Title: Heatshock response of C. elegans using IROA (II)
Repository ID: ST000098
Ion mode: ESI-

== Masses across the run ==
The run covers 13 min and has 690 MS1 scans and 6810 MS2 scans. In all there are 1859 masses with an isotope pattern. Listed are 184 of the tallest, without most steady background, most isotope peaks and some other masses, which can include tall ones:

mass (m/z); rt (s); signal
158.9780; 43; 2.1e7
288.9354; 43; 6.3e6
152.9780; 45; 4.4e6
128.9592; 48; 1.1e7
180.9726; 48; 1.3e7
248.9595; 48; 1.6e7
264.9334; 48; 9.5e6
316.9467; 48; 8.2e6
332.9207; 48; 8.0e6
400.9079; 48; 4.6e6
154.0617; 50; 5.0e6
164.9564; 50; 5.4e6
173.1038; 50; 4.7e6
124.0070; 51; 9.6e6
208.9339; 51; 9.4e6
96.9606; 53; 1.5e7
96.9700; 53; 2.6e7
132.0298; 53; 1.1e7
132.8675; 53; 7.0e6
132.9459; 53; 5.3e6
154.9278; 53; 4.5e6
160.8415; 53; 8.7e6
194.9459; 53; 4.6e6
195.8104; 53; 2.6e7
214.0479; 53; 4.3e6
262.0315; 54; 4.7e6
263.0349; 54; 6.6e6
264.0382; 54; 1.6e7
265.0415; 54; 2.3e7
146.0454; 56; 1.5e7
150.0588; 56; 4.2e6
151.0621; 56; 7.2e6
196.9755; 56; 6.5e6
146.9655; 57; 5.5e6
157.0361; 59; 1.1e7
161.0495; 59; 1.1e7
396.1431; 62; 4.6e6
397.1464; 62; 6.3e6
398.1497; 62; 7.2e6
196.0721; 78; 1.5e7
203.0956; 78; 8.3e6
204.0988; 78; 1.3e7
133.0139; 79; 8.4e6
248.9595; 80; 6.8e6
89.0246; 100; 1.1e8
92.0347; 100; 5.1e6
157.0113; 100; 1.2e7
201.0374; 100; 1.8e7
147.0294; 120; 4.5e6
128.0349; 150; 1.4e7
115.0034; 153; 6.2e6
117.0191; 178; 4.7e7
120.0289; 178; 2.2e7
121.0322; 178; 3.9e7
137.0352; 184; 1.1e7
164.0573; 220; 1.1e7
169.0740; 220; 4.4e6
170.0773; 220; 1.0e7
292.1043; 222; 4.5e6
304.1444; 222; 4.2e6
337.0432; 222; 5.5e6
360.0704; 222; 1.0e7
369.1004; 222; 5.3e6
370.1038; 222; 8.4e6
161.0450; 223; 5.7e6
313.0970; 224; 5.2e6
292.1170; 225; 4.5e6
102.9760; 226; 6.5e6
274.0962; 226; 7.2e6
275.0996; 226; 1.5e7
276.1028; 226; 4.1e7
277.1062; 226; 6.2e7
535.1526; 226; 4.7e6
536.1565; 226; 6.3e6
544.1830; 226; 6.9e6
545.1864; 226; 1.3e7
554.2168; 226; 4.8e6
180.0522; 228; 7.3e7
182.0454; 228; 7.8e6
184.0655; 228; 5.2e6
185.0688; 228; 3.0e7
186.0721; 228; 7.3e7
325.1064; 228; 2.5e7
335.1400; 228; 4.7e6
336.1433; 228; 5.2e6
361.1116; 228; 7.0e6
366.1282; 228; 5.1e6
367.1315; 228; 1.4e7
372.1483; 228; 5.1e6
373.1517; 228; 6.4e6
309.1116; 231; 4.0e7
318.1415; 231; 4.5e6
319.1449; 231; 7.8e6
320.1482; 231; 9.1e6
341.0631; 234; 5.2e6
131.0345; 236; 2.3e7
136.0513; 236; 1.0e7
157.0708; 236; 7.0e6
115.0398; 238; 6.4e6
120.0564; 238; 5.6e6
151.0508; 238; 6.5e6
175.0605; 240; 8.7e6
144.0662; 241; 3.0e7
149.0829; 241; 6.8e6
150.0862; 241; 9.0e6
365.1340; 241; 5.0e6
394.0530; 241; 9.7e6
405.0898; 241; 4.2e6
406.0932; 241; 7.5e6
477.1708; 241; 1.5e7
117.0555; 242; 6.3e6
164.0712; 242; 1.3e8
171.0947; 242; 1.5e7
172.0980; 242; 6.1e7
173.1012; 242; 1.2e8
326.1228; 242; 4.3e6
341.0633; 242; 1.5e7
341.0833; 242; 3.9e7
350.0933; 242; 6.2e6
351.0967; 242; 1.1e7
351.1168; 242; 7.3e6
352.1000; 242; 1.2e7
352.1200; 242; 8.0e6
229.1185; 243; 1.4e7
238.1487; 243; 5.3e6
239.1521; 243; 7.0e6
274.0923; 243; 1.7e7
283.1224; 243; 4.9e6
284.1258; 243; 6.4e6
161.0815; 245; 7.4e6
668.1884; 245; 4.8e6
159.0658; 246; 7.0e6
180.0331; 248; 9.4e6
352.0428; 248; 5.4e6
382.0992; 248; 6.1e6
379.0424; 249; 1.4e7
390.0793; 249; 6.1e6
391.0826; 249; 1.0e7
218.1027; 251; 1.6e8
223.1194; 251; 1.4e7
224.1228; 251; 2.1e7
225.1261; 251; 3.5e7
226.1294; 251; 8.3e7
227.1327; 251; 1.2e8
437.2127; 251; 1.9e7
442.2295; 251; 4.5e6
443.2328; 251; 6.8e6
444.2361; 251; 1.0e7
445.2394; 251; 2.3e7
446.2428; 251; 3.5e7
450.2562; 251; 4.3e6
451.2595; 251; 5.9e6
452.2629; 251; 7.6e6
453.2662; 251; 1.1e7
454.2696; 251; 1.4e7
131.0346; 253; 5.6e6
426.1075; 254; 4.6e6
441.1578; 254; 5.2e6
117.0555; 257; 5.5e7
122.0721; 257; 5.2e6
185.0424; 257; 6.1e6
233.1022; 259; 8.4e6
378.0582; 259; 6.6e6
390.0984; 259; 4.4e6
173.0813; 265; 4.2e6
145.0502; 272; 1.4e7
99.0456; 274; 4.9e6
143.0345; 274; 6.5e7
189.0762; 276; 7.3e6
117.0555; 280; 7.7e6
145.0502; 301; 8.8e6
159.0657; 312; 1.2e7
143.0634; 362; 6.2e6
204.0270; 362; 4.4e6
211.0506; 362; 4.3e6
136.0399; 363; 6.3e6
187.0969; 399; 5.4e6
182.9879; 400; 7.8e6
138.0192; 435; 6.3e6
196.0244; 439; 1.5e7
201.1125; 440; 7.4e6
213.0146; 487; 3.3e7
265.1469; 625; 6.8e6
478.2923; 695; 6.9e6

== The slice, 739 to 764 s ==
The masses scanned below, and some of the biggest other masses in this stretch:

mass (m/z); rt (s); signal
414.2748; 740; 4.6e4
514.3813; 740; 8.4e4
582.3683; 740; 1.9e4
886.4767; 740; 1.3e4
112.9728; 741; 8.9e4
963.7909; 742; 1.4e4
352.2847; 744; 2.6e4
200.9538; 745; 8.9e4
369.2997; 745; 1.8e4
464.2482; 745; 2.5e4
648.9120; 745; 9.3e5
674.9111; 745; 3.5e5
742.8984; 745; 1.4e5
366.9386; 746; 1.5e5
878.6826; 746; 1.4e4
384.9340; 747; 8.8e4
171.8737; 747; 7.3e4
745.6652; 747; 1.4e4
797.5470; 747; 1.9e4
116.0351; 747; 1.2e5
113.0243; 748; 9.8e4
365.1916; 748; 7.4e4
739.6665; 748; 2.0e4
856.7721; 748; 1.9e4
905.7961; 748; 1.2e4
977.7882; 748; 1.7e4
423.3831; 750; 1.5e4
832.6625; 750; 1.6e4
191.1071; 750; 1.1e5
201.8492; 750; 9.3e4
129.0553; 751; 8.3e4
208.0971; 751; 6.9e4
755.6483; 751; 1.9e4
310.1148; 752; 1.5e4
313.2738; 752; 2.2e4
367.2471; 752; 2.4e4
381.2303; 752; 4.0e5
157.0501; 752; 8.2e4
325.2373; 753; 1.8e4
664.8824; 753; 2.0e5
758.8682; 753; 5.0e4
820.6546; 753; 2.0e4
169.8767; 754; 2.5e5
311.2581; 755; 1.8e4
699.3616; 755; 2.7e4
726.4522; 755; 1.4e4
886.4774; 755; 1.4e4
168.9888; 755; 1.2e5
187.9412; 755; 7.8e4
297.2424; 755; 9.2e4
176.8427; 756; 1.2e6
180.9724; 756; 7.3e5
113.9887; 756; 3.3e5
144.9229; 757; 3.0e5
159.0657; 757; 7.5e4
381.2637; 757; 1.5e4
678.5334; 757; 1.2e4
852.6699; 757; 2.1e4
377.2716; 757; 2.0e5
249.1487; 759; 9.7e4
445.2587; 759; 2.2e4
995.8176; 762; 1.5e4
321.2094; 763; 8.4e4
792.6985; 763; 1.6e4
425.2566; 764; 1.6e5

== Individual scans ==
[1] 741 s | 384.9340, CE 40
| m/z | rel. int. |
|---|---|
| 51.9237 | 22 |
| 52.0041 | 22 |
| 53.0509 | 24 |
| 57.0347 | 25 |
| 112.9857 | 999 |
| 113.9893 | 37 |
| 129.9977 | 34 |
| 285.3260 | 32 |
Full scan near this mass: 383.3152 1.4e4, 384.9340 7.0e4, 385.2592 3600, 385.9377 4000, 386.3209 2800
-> Reads as salt cluster ion (C6H2O8F6Na3-). This scan alone may not settle the call. Confidence 0.82.

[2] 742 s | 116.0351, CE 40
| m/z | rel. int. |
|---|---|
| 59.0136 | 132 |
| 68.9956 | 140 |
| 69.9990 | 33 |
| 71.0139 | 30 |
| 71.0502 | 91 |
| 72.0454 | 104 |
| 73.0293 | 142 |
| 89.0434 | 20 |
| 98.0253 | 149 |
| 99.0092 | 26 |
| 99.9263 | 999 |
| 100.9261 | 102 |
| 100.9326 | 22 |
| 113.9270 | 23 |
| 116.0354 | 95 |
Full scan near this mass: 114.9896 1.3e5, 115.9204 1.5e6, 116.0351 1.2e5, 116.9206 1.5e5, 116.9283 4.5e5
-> Likely formula C4H7NO3 ([M-H]-, ion C4H6NO3-). The spectrum may be mixed.

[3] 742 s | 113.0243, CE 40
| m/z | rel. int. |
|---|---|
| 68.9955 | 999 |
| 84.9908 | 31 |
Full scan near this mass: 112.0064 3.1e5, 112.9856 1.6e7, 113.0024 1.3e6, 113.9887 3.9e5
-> Tentative composition C5H5O3-. Some main peaks are unassigned, so the spectrum may be mixed. The spectrum may be mixed.

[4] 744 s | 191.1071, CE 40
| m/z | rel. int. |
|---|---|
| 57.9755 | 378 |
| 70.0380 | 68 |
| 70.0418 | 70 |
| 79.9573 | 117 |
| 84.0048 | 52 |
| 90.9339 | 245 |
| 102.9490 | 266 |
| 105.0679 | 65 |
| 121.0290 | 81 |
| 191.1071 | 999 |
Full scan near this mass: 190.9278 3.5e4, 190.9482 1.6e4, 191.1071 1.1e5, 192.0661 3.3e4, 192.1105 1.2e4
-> Tentative composition C12H15O2-. Some main peaks are unassigned, so the spectrum may be mixed.

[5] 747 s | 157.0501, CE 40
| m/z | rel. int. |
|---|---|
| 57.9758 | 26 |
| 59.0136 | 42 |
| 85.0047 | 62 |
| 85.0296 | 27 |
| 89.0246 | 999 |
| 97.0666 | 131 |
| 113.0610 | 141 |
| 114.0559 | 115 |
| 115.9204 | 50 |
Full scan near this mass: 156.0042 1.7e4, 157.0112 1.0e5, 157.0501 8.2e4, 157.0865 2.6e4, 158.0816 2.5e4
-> Ion formula C7H9O4-; adduct and structure open. Confidence 0.99.
Fragment ions:
59.0136 C2H3O2- loss of C5H6O2
89.0246 C3H5O3- loss of C4H4O
113.0610 C6H9O2- loss of CO2

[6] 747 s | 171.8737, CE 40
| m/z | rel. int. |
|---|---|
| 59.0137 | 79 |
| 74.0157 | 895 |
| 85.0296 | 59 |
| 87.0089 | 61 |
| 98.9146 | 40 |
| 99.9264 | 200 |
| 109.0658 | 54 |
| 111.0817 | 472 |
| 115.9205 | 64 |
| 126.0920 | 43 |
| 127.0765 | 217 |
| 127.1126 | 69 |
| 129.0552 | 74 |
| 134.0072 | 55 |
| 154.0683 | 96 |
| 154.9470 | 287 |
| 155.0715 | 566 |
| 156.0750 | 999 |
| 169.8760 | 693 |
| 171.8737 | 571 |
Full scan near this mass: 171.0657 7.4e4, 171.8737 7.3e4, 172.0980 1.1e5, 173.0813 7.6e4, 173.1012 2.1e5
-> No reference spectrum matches. No formula scored well. The spectrum may be mixed.

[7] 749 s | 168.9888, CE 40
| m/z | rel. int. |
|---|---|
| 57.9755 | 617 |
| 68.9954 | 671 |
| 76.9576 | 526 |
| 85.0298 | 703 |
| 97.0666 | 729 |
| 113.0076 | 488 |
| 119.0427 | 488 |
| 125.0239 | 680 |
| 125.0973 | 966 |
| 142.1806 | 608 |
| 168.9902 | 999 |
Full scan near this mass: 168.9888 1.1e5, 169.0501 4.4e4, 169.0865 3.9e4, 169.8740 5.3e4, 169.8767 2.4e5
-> Tentative composition C3F7-.

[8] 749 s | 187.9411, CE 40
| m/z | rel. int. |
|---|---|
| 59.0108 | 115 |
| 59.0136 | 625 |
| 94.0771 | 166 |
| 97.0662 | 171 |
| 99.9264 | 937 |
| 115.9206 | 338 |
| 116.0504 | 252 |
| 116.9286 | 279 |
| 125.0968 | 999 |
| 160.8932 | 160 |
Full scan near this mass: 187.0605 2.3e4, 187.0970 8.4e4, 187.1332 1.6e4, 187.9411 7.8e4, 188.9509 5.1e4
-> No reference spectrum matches. No formula scored well.

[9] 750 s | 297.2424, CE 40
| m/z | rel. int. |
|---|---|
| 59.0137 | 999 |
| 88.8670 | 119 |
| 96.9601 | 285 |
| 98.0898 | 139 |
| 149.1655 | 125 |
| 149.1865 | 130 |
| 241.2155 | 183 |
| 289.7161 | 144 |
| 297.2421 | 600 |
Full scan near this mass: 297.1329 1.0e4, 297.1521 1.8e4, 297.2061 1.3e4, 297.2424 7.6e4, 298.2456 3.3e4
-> Tentative composition C18H33O3-.

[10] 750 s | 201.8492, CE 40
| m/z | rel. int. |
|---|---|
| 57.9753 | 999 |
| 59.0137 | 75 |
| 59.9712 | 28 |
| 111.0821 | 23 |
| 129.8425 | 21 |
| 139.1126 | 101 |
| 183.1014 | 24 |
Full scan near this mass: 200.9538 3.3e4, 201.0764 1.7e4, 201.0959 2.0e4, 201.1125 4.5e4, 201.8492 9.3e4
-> Likely inorganic or metal-containing ion. Confidence 0.80. The spectrum may be mixed.

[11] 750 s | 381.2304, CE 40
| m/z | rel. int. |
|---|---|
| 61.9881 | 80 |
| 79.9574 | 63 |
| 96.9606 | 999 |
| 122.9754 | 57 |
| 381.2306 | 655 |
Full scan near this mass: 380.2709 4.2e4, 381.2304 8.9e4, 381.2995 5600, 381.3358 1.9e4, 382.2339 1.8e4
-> [M-H]- of C18H38O6S; a weak lead is 2-(2-tetradecoxyethoxy)ethyl hydrogen sulfate, CCCCCCCCCCCCCCOCCOCCOS(=O)(=O)O or something close to it. Confidence 0.59. Likely class: Organic sulfuric acids and derivatives.
Fragment ions:
96.9606 HO4S-
122.9754 C2H3O4S-
381.2306 precursor

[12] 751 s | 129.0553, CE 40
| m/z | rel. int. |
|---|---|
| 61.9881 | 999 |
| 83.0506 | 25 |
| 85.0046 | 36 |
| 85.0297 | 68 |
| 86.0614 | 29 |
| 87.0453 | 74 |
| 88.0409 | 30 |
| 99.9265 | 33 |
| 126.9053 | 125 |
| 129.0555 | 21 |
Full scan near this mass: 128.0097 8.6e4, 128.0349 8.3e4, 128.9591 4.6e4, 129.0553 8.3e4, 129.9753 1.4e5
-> Ion formula C6H9O3-; adduct and structure open. Some main peaks are unassigned, so the spectrum may be mixed. The spectrum may be mixed.

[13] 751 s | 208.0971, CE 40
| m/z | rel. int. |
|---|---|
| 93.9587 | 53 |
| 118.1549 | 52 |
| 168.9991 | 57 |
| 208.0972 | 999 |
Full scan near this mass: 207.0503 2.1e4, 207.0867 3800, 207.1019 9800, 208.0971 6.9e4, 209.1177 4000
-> Tentative composition C11H14NO3-.

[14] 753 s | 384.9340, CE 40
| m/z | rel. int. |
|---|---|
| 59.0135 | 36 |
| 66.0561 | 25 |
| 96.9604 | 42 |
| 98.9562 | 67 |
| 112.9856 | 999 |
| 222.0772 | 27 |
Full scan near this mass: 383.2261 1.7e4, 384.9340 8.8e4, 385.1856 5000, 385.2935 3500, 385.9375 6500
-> Reads as salt cluster ion (C6H2O8F6Na3-). Confidence 0.84.

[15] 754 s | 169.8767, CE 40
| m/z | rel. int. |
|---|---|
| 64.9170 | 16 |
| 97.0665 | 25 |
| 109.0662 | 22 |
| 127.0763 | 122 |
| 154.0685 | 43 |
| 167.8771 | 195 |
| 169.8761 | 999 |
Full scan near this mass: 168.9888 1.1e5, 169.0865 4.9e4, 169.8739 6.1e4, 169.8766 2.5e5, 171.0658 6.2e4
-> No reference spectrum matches. No formula scored well.

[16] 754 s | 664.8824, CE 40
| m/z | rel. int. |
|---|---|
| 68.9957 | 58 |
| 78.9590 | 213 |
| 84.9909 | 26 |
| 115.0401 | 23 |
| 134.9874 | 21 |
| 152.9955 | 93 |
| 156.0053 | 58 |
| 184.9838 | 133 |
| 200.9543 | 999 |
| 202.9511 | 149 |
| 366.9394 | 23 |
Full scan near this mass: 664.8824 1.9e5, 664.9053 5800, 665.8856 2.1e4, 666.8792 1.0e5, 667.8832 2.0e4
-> Likely inorganic or metal-containing ion. Confidence 0.80.

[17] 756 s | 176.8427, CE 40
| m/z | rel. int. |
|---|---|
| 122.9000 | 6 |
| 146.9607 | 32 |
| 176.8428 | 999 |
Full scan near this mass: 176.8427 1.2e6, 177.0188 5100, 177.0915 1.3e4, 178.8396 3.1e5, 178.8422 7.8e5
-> Likely inorganic or metal-containing ion. This scan alone may not settle the call. Confidence 0.78.

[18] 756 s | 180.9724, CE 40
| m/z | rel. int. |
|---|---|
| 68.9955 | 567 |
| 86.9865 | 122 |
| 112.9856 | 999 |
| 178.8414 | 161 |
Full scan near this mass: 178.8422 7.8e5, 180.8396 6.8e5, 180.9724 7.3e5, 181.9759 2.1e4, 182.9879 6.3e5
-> Likely Trifluoroacetic acid, O=C(O)C(F)(F)F (C2HF3O2, [M-H+HCOONa]-). Confidence 0.75. Likely class: Carboxylic acids and derivatives. This ion alone may not settle the call.
Fragment ions:
68.9955 CF3-
86.9865 CHFNaO2- loss of C2F2O2
112.9856 C2F3O2- loss of CHNaO2

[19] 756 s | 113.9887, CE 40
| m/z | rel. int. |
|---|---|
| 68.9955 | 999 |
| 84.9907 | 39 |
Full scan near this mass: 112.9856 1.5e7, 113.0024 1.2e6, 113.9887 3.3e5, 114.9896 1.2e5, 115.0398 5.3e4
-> Likely Trifluoroacetic acid, O=C(O)C(F)(F)F (C2HF3O2, [M-H]-). Confidence 0.76. Likely class: Carboxylic acids and derivatives. What was isolated is the M+1 isotope of that ion.

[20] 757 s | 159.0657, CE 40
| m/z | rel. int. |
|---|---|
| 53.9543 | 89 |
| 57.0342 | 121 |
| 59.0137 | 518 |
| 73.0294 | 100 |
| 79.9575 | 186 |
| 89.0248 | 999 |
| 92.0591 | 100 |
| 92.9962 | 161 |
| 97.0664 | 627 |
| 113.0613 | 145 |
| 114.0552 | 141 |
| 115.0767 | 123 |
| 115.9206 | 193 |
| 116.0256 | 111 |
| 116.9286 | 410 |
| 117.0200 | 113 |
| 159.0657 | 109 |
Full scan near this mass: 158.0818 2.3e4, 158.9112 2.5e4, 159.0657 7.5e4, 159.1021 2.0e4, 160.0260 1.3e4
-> Ion formula C7H11O4-; adduct and structure open. Confidence 0.99.
Fragment ions:
57.0342 C3H5O-
59.0137 C2H3O2-
73.0294 C3H5O2- loss of C4H6O2
89.0248 C3H5O3- loss of C4H6O
97.0664 C6H9O- loss of CH2O3
113.0613 C6H9O2- loss of CH2O2
115.0767 C6H11O2- loss of CO2
117.0200 C4H5O4- loss of C3H6
159.0657 precursor

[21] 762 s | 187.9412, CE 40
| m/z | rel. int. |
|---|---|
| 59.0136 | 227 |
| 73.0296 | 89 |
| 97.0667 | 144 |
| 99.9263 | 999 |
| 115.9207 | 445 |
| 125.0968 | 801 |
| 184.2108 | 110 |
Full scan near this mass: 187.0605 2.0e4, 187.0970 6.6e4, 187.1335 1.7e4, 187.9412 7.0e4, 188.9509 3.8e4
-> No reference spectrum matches. No formula scored well.

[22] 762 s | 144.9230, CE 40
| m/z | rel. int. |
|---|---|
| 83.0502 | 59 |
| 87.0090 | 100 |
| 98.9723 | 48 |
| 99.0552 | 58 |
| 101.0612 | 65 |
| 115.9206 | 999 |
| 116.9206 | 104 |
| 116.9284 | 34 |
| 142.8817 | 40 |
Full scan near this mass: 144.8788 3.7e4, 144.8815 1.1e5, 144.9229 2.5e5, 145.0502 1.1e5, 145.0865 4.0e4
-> Reads as iron adduct ion (FeC2HO4-). This scan alone may not settle the call. Confidence 0.85. The spectrum may be mixed.

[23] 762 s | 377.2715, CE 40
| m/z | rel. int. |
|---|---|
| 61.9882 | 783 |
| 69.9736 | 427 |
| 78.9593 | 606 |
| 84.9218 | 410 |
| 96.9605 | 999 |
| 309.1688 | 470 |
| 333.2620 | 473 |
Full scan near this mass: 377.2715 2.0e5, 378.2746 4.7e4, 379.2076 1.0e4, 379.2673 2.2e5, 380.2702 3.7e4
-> Tentative composition C20H41O4S-. Some main peaks are unassigned, so the spectrum may be mixed.

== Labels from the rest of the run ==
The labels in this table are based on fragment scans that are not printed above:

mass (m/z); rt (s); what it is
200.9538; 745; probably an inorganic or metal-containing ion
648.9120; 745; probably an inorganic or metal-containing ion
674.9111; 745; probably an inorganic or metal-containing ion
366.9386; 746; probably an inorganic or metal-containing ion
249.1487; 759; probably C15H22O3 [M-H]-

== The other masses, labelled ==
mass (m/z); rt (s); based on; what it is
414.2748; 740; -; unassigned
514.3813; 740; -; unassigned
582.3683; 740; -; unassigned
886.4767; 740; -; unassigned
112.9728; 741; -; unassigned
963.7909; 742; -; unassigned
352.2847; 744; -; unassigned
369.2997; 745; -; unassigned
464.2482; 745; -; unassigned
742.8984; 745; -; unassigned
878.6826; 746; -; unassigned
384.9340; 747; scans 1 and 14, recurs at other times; probably a salt cluster ion (perhaps background, or a peak's tail)
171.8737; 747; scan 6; unassigned
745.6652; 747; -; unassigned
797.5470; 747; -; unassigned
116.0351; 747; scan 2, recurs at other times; probably C4H7NO3 [M-H]- (the spectrum may be mixed) (perhaps background, or a peak's tail)
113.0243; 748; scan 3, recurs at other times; tentatively C5H5O3- (the spectrum may be mixed) (perhaps background, or a peak's tail)
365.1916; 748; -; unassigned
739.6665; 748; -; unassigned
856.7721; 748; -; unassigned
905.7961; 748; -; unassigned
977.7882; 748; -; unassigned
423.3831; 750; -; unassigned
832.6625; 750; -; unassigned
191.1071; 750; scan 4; tentatively C12H15O2- (the spectrum may be mixed)
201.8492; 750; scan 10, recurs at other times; probably an inorganic or metal-containing ion (perhaps background, or a peak's tail)
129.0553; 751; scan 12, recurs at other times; probably C6H9O3- (the spectrum may be mixed) (perhaps background, or a peak's tail)
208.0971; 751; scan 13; tentatively C11H14NO3-
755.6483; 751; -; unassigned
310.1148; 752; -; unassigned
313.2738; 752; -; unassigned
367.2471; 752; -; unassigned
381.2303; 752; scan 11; tentatively 2-(2-tetradecoxyethoxy)ethyl hydrogen sulfate or an isomer, C18H38O6S [M-H]-, usually a lab contaminant
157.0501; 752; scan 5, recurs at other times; C7H9O4- (perhaps background, or a peak's tail)
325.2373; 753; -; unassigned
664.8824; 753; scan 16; probably an inorganic or metal-containing ion
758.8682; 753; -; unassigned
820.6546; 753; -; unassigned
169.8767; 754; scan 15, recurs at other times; unassigned (perhaps background, or a peak's tail)
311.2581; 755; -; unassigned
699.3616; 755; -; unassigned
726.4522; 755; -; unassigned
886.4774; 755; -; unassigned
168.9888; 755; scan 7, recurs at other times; tentatively C3F7- (perhaps background, or a peak's tail)
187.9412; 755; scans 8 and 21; unassigned
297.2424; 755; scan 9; tentatively C18H33O3-
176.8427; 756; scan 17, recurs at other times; probably an inorganic or metal-containing ion (perhaps background, or a peak's tail)
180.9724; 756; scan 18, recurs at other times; likely Trifluoroacetic acid, C2HF3O2 [M-H+HCOONa]-, usually a lab contaminant (perhaps background, or a peak's tail)
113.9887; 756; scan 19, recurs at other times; perhaps an isotope peak of C2F3O2- (perhaps background, or a peak's tail)
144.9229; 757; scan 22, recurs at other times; probably an iron adduct ion (perhaps background, or a peak's tail)
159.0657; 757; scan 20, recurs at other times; C7H11O4- (perhaps background, or a peak's tail)
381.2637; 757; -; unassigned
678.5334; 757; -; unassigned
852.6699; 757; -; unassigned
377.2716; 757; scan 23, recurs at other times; tentatively C20H41O4S- (the spectrum may be mixed) (perhaps background, or a peak's tail)
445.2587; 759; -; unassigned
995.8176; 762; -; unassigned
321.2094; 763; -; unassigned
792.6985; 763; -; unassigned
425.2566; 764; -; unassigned